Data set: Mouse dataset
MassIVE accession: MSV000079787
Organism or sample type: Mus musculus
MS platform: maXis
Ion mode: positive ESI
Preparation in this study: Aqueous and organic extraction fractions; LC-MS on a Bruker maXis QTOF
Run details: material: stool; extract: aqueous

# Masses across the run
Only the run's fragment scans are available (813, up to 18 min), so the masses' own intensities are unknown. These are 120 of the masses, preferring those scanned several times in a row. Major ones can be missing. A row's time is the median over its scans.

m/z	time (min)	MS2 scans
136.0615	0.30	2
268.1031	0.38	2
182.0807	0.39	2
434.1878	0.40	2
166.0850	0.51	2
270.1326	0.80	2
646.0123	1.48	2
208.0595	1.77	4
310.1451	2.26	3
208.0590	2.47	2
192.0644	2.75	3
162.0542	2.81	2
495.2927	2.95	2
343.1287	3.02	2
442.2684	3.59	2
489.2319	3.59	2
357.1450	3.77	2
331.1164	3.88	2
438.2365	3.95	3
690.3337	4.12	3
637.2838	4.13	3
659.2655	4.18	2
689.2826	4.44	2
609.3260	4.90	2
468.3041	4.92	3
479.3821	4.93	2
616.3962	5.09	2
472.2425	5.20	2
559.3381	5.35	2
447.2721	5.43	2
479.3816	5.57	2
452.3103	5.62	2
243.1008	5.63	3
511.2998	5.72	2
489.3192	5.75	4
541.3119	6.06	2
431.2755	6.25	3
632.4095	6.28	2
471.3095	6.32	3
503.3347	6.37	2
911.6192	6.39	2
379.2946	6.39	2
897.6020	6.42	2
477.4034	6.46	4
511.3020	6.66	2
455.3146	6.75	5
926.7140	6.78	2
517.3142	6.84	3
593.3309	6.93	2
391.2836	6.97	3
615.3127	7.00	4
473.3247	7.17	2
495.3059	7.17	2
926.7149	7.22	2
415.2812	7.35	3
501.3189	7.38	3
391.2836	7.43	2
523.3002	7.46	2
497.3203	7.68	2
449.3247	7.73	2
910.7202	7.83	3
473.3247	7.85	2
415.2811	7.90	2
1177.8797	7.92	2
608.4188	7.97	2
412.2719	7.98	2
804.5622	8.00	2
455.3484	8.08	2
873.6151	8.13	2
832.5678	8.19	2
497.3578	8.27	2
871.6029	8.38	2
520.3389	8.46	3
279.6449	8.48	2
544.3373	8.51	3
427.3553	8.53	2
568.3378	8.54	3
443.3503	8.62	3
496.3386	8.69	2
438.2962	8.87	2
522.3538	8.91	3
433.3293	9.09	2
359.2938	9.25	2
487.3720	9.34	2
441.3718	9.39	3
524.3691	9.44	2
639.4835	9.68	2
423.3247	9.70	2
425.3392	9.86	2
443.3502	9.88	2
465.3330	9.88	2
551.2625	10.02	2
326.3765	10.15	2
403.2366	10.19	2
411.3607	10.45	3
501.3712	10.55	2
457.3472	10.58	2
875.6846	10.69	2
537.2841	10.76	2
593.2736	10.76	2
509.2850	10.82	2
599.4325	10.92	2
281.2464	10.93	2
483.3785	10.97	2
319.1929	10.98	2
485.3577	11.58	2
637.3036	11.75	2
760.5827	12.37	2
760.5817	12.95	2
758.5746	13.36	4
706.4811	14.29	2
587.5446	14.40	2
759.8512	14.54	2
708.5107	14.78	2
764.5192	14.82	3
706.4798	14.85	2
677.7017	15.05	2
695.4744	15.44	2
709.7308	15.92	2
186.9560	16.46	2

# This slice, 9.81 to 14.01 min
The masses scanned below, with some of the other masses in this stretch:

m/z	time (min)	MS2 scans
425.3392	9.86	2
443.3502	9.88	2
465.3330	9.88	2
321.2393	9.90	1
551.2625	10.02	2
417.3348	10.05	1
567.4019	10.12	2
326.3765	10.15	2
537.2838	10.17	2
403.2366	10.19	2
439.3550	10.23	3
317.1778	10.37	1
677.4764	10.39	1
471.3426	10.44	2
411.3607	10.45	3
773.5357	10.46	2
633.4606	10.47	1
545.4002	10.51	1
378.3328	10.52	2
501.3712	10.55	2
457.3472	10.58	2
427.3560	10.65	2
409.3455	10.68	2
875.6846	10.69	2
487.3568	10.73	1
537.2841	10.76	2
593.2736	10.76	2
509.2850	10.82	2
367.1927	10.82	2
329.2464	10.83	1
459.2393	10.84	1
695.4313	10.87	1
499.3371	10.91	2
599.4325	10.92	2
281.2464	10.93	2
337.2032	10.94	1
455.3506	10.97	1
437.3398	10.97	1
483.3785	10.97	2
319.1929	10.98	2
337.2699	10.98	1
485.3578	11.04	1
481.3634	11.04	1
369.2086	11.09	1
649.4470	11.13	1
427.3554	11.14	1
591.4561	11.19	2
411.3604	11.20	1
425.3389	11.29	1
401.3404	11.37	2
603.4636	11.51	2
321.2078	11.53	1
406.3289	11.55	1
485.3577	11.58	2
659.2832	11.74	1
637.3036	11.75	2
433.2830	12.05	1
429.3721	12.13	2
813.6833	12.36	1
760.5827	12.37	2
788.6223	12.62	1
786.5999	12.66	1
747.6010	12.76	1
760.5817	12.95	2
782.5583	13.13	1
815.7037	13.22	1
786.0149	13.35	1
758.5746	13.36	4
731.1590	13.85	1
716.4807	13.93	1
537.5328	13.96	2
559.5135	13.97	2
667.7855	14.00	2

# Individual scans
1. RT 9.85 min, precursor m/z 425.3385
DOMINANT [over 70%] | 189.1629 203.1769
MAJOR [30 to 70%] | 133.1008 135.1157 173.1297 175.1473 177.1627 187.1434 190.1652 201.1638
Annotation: Best ion formula, uncertain: C29H45O2+. Much of the strong signal is not assigned to this ion.

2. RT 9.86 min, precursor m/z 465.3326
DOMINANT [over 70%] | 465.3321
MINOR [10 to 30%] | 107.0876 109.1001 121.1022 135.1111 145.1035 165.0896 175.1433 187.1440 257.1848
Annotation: Ion formula C29H46NaO3+; adduct and structure open. Another ion of the same compound would help confirm this.

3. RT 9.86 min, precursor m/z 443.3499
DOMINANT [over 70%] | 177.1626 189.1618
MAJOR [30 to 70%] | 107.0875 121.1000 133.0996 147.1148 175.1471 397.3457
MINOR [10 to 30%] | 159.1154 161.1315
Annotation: Ion formula C29H47O3+; adduct and structure open. (p = 0.99).
Peak assignments:
- 397.3457 C28H45O+ (CH2O2 lost)
- 177.1626 C13H21+
- 175.1471 C13H19+
- 161.1315 C12H17+
- 159.1154 C12H15+
- 133.0996 C10H13+
- 121.1000 C9H13+
Candidates for C29H46O3 [M+H]+, with the chance of each:
- CC(=O)C1CCC2(C=O)CCC3(C)C(CCC4C5(C)CCC(O)C(C)(C)C5CCC43C)C12 0.18
- C=C(C)C1CCC2(C(=O)O)CCC3C(CCC4C3(C)CCC3C(C)(C)C(O)CCC34C)C12 0.08
- something else 0.74

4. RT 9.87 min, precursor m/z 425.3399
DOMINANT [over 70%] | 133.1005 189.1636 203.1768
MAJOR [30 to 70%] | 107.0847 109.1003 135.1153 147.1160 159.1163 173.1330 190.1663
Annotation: Ion formula C29H45O2+; adduct and structure open.

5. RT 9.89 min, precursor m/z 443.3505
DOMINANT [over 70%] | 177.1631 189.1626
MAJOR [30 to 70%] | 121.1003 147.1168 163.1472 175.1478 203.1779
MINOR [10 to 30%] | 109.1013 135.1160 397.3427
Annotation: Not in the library, but it fragments like Maslinic acid (CC1(C)CCC2(C(=O)O)CCC3(C)C(=CCC4C5(C)CC(O)C(O)C(C)(C)C5CCC43C)C2C1) offset by -30.0106 = -CH2O. Likely C29H46O3, observed as [M+H]+. The link is tentative.
Peak assignments:
- 397.3427 C28H45O+ (CH2O2 lost)
- 203.1779 C15H23+
- 189.1626 C14H21+
- 177.1631 C13H21+
- 175.1478 C13H19+
- 163.1472 C12H19+
- 147.1168 C11H15+
- 135.1160 C10H15+
- 121.1003 C9H13+
- 109.1013 C8H13+

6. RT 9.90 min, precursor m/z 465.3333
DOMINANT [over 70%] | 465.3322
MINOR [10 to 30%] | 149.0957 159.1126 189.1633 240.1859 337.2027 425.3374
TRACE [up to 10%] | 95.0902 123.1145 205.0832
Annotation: Appears at about the same time as scan 5, and the two masses fit one molecule, C29H46O3, as [M+H]+ there and [M+Na]+ here. The ion is then C29H46NaO3+.

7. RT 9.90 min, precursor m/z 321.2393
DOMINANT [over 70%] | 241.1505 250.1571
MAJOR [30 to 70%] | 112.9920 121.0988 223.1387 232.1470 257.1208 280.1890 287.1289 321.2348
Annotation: No annotation.

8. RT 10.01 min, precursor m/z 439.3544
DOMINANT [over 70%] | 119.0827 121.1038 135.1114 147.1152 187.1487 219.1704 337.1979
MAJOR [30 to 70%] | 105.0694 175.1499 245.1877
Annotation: Ion formula C30H47O2+; adduct and structure open. Much of the strong signal is not assigned to this ion.

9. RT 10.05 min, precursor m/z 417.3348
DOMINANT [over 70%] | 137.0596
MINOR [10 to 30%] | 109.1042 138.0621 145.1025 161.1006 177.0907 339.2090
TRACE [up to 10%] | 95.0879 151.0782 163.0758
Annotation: Ion formula C27H45O3+; adduct and structure open. (p = 0.97).
Peak assignments:
- 177.0907 C11H13O2+
- 137.0596 C8H9O2+

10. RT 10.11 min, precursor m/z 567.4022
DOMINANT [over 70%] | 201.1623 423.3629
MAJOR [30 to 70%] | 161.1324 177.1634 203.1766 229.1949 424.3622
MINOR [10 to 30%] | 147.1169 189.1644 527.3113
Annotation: Ion formula C36H55O5+; adduct and structure open. A better scan would help confirm this.

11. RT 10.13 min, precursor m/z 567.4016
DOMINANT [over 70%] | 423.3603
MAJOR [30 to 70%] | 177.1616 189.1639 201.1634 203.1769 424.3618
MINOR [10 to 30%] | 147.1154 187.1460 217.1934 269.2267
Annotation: Best ion formula, uncertain: C36H55O5+. (p = 0.88).
Peak assignments:
- 423.3603 C30H47O+
- 217.1934 C16H25+
- 201.1634 C15H21+
- 189.1639 C14H21+
- 147.1154 C11H15+
Candidates for C36H56O6 [M+H-H2O]+, with the chance of each:
- CC1=C(O)C(=O)CC(OC2CC(C)(C)CC3C4=CCC5C6(C)CCC(O)C(C)(CO)C6CCC5(C)C4(C)CCC23C)O1 0.14
- something else 0.86

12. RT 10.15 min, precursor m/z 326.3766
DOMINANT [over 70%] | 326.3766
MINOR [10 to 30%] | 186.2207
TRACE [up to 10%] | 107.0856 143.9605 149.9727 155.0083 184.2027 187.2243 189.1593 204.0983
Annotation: Tentatively Didecyl-dimethylammonium, CCCCCCCCCC[N+](C)(C)CCCCCCCCCC or a related isomer (C22H48N, [M]+). (p = 0.56). Likely class: Organonitrogen compounds.
Peak assignments:
- 326.3766 C22H48N+ precursor
- 186.2207 C12H28N+

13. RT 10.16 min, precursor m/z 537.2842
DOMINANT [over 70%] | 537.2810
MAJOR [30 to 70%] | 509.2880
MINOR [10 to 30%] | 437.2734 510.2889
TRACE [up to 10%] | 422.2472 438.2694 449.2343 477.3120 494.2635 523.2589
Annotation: Precursor loses CO to 509.2880.

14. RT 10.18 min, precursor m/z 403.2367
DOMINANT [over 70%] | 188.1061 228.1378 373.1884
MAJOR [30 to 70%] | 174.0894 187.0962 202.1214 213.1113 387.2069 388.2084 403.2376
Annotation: Unassigned.

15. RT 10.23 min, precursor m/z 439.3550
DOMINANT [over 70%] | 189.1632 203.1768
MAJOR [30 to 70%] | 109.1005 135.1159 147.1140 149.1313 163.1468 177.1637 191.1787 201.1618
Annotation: Ion formula C30H47O2+; adduct and structure open. (p = 1.00). Likely class: Prenol lipids.
Peak assignments:
- 201.1618 C15H21+
- 191.1787 C14H23+
- 189.1632 C14H21+
- 177.1637 C13H21+
- 163.1468 C12H19+
- 149.1313 C11H17+
- 135.1159 C10H15+
- 109.1005 C8H13+
Candidates for C30H48O3 [M+H-H2O]+, with the chance of each:
- Oleanolic acid, CC1(C)CCC2(C(=O)O)CCC3(C)C(=CCC4C5(C)CCC(O)C(C)(C)C5CCC43C)C2C1 0.07
- Dulcioic acid, CC1C(C(=O)O)CCC2(C)CCC3(C)C(=CCC4C5(C)CCC(O)C(C)(C)C5CCC43C)C12 0.04
- something else 0.89

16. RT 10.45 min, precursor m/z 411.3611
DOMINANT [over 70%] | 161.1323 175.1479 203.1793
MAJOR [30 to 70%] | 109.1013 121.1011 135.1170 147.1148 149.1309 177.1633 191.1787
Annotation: C29H47O+; most likely C29H46O as [M+H]+. No structure assigned. (p = 0.82).
Peak assignments:
- 203.1793 C15H23+
- 191.1787 C14H23+
- 177.1633 C13H21+
- 175.1479 C13H19+
- 161.1323 C12H17+
- 149.1309 C11H17+
- 135.1170 C10H15+
- 121.1011 C9H13+
- 109.1013 C8H13+
Candidates for C29H46O [M+H]+, with the chance of each:
- CC1(C)CCC2CCC3(C)C(=CCC4C5(C)CCC(=O)C(C)(C)C5CCC43C)C2C1 0.29
- CC1CCC2(C)CCC3(C)C(=CCC4C5(C)CCC(=O)C(C)C5CCC43C)C2C1C 0.03
- something else 0.68

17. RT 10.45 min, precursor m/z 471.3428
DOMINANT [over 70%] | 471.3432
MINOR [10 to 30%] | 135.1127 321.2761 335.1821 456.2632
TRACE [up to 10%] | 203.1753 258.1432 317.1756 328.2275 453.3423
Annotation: Best ion formula, uncertain: C28H48NaO4+.

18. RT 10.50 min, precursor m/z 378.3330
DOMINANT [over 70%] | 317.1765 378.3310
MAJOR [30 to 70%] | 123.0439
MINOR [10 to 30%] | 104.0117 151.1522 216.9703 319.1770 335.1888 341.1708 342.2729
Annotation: Fragments with one fitting formula: 123.0439 C7H7O2+.

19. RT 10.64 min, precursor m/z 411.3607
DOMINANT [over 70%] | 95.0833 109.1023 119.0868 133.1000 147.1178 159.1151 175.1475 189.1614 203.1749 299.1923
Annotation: Ion formula C29H47O+; adduct and structure open.

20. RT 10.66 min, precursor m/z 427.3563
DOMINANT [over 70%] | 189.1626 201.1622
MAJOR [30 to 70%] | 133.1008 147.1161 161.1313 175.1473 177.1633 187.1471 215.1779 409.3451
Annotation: Ion formula C29H47O2+; adduct and structure open. (p = 1.00).
Peak assignments:
- 409.3451 C29H45O+ (H2O lost)
- 215.1779 C16H23+
- 201.1622 C15H21+
- 189.1626 C14H21+
- 187.1471 C14H19+
- 177.1633 C13H21+
- 175.1473 C13H19+
- 161.1313 C12H17+
- 147.1161 C11H15+
- 133.1008 C10H13+

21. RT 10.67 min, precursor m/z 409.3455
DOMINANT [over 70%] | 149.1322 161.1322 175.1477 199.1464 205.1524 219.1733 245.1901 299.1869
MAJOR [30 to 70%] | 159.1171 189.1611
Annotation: Best ion formula, uncertain: C29H45O+. (p = 0.89).
Peak assignments:
- 245.1901 C17H25O+
- 219.1733 C15H23O+
- 199.1464 C15H19+
- 175.1477 C13H19+
- 161.1322 C12H17+
- 159.1171 C12H15+
- 149.1322 C11H17+

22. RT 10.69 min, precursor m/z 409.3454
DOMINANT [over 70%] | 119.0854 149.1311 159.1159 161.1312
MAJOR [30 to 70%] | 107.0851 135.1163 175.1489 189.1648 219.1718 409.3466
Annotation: Ion formula C29H45O+; adduct and structure open. (p = 0.93).
Peak assignments:
- 409.3466 C29H45O+ precursor
- 161.1312 C12H17+
- 159.1159 C12H15+
- 149.1311 C11H17+
- 135.1163 C10H15+
- 119.0854 C9H11+
- 107.0851 C8H11+

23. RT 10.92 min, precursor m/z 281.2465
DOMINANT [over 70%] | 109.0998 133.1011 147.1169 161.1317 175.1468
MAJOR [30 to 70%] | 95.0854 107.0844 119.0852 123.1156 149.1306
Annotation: Ion formula C18H33O2+; adduct and structure open. A better scan would help confirm this. (p = 0.98).
Peak assignments:
- 147.1169 C11H15+
- 133.1011 C10H13+
- 123.1156 C9H15+
- 119.0852 C9H11+
- 109.0998 C8H13+
- 107.0844 C8H11+
- 95.0854 C7H11+

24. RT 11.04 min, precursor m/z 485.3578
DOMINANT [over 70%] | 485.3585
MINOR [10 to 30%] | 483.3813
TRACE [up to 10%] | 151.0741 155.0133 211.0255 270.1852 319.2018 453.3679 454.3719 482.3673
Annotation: Unassigned.

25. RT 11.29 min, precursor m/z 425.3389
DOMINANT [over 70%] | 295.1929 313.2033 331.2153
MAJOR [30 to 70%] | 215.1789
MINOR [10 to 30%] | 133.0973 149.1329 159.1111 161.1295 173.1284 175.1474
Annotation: Best ion formula, uncertain: C29H45O2+. A better scan would help confirm this. Much of the strong signal is not assigned to this ion.

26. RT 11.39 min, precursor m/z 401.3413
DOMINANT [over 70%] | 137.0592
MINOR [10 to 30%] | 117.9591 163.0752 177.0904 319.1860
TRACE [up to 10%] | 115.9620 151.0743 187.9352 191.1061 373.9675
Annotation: Best ion formula, uncertain: C27H45O2+. (p = 0.80).
Peak assignments:
- 191.1061 C12H15O2+
- 177.0904 C11H13O2+
- 163.0752 C10H11O2+
- 151.0743 C9H11O2+
- 137.0592 C8H9O2+
Candidates for C27H44O2 [M+H]+, with the chance of each:
- CC(C)=CCCC(C)CCCC(C)CCCC1(C)CCc2cc(O)cc(C)c2O1 0.10
- CC(=CCCC(C)CCCC1(C)CCc2cc(O)cc(C)c2O1)CCCC(C)C 0.04
- something else 0.86

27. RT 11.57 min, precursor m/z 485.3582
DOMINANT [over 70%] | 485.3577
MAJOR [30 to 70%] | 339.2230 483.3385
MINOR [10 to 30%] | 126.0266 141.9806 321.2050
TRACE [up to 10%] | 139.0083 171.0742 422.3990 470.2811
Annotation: Not annotated.

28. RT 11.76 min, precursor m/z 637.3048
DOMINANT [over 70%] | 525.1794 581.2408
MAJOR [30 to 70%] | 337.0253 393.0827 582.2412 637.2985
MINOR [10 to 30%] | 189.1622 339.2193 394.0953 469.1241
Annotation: Precursor loses C4H8 to 581.2408.

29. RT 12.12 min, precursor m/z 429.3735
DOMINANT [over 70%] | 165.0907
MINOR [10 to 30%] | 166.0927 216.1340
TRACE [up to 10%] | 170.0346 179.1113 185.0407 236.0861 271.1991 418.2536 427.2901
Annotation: Best ion formula, uncertain: C29H49O2+. A better scan would help confirm this. (p = 0.79).
Peak assignments:
- 165.0907 C10H13O2+

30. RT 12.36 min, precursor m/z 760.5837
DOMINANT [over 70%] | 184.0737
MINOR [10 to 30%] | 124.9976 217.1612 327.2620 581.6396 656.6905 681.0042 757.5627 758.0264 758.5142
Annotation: Fragments are those of a phosphatidylcholine. Mass fits PC 34:1, C42H82NO8P, as [M+H]+.

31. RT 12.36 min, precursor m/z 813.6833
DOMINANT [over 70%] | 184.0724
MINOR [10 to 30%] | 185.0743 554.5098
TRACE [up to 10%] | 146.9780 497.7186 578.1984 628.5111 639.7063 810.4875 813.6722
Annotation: C47H94N2O6P+; most likely C47H93N2O6P as [M+H]+. No structure assigned. (p = 0.74). Likely class: Sphingolipids.
Peak assignments:
- 813.6722 C47H94N2O6P+ precursor
- 184.0724 C5H15NO4P+

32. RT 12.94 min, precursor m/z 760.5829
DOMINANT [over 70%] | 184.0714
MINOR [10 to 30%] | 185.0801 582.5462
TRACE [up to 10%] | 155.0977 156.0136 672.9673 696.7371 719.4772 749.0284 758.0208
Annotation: phosphatidylcholine; PC 34:1; C42H82NO8P; [M+H]+.
Peak assignments:
- 185.0801 C9H13O4+

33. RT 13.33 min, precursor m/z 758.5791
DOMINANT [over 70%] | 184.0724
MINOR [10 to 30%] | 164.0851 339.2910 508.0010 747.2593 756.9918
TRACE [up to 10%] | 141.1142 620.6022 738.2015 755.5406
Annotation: A weak lead: SM 36:4;O3, C41H77N2O7P, [M+NH4]+. (p = 0.58).
Peak assignments:
- 184.0724 C5H15NO4P+

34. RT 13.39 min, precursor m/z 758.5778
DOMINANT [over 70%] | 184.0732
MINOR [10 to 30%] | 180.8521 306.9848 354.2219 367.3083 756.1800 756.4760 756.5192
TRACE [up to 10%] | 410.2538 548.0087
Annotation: Formula candidates: C42H80NO10+, score 0.14.

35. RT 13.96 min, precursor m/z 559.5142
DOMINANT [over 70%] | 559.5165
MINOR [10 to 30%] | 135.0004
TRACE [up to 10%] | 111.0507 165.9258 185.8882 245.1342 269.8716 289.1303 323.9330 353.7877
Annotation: Ion formula C34H68N2NaO2+; adduct and structure open. Another ion of the same compound would help confirm this.

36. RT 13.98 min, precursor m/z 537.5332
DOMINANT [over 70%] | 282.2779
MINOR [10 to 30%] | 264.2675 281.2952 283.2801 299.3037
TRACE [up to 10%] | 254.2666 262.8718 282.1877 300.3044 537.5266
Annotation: C34H69N2O2+; most likely C34H68N2O2 as [M+H]+. No structure assigned. A better scan would help confirm this. (p = 0.71).
Peak assignments:
- 537.5266 C34H69N2O2+ precursor
- 299.3037 C18H39N2O+
- 282.2779 C18H36NO+
- 281.2952 C18H37N2+
- 264.2675 C18H34N+
Candidates for C34H68N2O2 [M+H]+, with the chance of each:
- N-[2-(hexadecanoylamino)ethyl]hexadecanamide, CCCCCCCCCCCCCCCC(=O)NCCNC(=O)CCCCCCCCCCCCCCC 0.25
- 2-hexyl-N-[2-(2-hexyldecanoylamino)ethyl]decanamide, CCCCCCCCC(CCCCCC)C(=O)NCCNC(=O)C(CCCCCC)CCCCCCCC 0.03
- something else 0.72

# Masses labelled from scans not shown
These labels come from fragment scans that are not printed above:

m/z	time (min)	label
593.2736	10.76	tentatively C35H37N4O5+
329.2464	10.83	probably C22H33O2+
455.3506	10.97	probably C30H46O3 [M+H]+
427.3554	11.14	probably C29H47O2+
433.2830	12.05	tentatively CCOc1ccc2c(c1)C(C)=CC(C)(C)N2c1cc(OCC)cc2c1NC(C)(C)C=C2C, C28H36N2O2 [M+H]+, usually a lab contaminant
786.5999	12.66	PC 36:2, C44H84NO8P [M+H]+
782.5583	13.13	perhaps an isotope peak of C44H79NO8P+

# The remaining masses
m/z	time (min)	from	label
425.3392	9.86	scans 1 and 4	tentatively C29H45O2+ (the spectrum may be mixed)
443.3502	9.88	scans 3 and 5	probably C29H46O3 [M+H]+
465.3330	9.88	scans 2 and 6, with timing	probably [M+Na]+ of the molecule that gives 443.3502 (C29H46O3)
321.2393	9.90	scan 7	unassigned
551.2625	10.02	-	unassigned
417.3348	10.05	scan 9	C27H45O3+
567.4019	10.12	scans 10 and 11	probably C36H55O5+
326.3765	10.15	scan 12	tentatively Didecyl-dimethylammonium or an isomer, C22H48N [M]+, usually a lab contaminant
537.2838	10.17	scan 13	unassigned
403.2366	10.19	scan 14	unassigned
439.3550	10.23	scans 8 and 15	probably C30H47O2+ (the spectrum may be mixed)
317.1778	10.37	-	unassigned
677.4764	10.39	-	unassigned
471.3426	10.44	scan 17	tentatively C28H48NaO4+
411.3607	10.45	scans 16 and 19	probably C29H46O [M+H]+
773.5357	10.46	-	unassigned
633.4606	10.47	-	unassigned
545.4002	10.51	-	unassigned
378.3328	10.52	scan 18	unassigned
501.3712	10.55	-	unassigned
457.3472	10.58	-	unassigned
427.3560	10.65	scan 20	C29H47O2+
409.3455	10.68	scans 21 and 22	tentatively C29H45O+
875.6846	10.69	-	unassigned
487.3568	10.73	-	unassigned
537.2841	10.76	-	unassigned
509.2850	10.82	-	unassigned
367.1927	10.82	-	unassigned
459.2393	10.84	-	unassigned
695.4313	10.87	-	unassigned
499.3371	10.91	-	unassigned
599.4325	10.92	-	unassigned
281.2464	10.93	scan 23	probably C18H33O2+
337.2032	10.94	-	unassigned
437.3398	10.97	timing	probably [M+H-H2O]+ of the molecule that gives 455.3506 (C30H46O3)
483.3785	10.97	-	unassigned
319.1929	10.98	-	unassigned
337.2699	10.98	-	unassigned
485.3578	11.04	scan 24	unassigned
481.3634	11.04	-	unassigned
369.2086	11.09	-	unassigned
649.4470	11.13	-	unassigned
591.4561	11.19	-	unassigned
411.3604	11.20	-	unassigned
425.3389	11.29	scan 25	tentatively C29H45O2+ (the spectrum may be mixed)
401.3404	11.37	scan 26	tentatively C27H45O2+
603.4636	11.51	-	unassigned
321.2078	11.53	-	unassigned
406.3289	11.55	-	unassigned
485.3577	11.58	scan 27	unassigned
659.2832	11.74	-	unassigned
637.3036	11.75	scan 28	unassigned
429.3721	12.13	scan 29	tentatively C29H49O2+
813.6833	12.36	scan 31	probably C47H93N2O6P [M+H]+
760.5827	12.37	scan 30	PC 34:1, C42H82NO8P [M+H]+
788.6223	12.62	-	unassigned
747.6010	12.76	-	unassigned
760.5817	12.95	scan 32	PC 34:1, C42H82NO8P [M+H]+
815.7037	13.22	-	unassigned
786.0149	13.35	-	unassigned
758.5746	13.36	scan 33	tentatively SM 36:4;O3, C41H77N2O7P [M+NH4]+
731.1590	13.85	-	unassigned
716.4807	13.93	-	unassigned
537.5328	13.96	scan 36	probably C34H68N2O2 [M+H]+
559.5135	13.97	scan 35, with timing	probably [M+Na]+ of the molecule that gives 537.5328 (C34H68N2O2)
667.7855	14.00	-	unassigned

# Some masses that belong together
- At 9.88 min, 2 masses probably come from one molecule, C29H46O3: 443.3502 [M+H]+ and 465.3330 [M+Na]+.
- At 10.97 min, 2 masses probably come from one molecule, C30H46O3: 455.3506 [M+H]+ and 437.3398 [M+H-H2O]+.
- At 13.96 min, 2 masses probably come from one molecule, C34H68N2O2: 537.5328 [M+H]+ and 559.5135 [M+Na]+.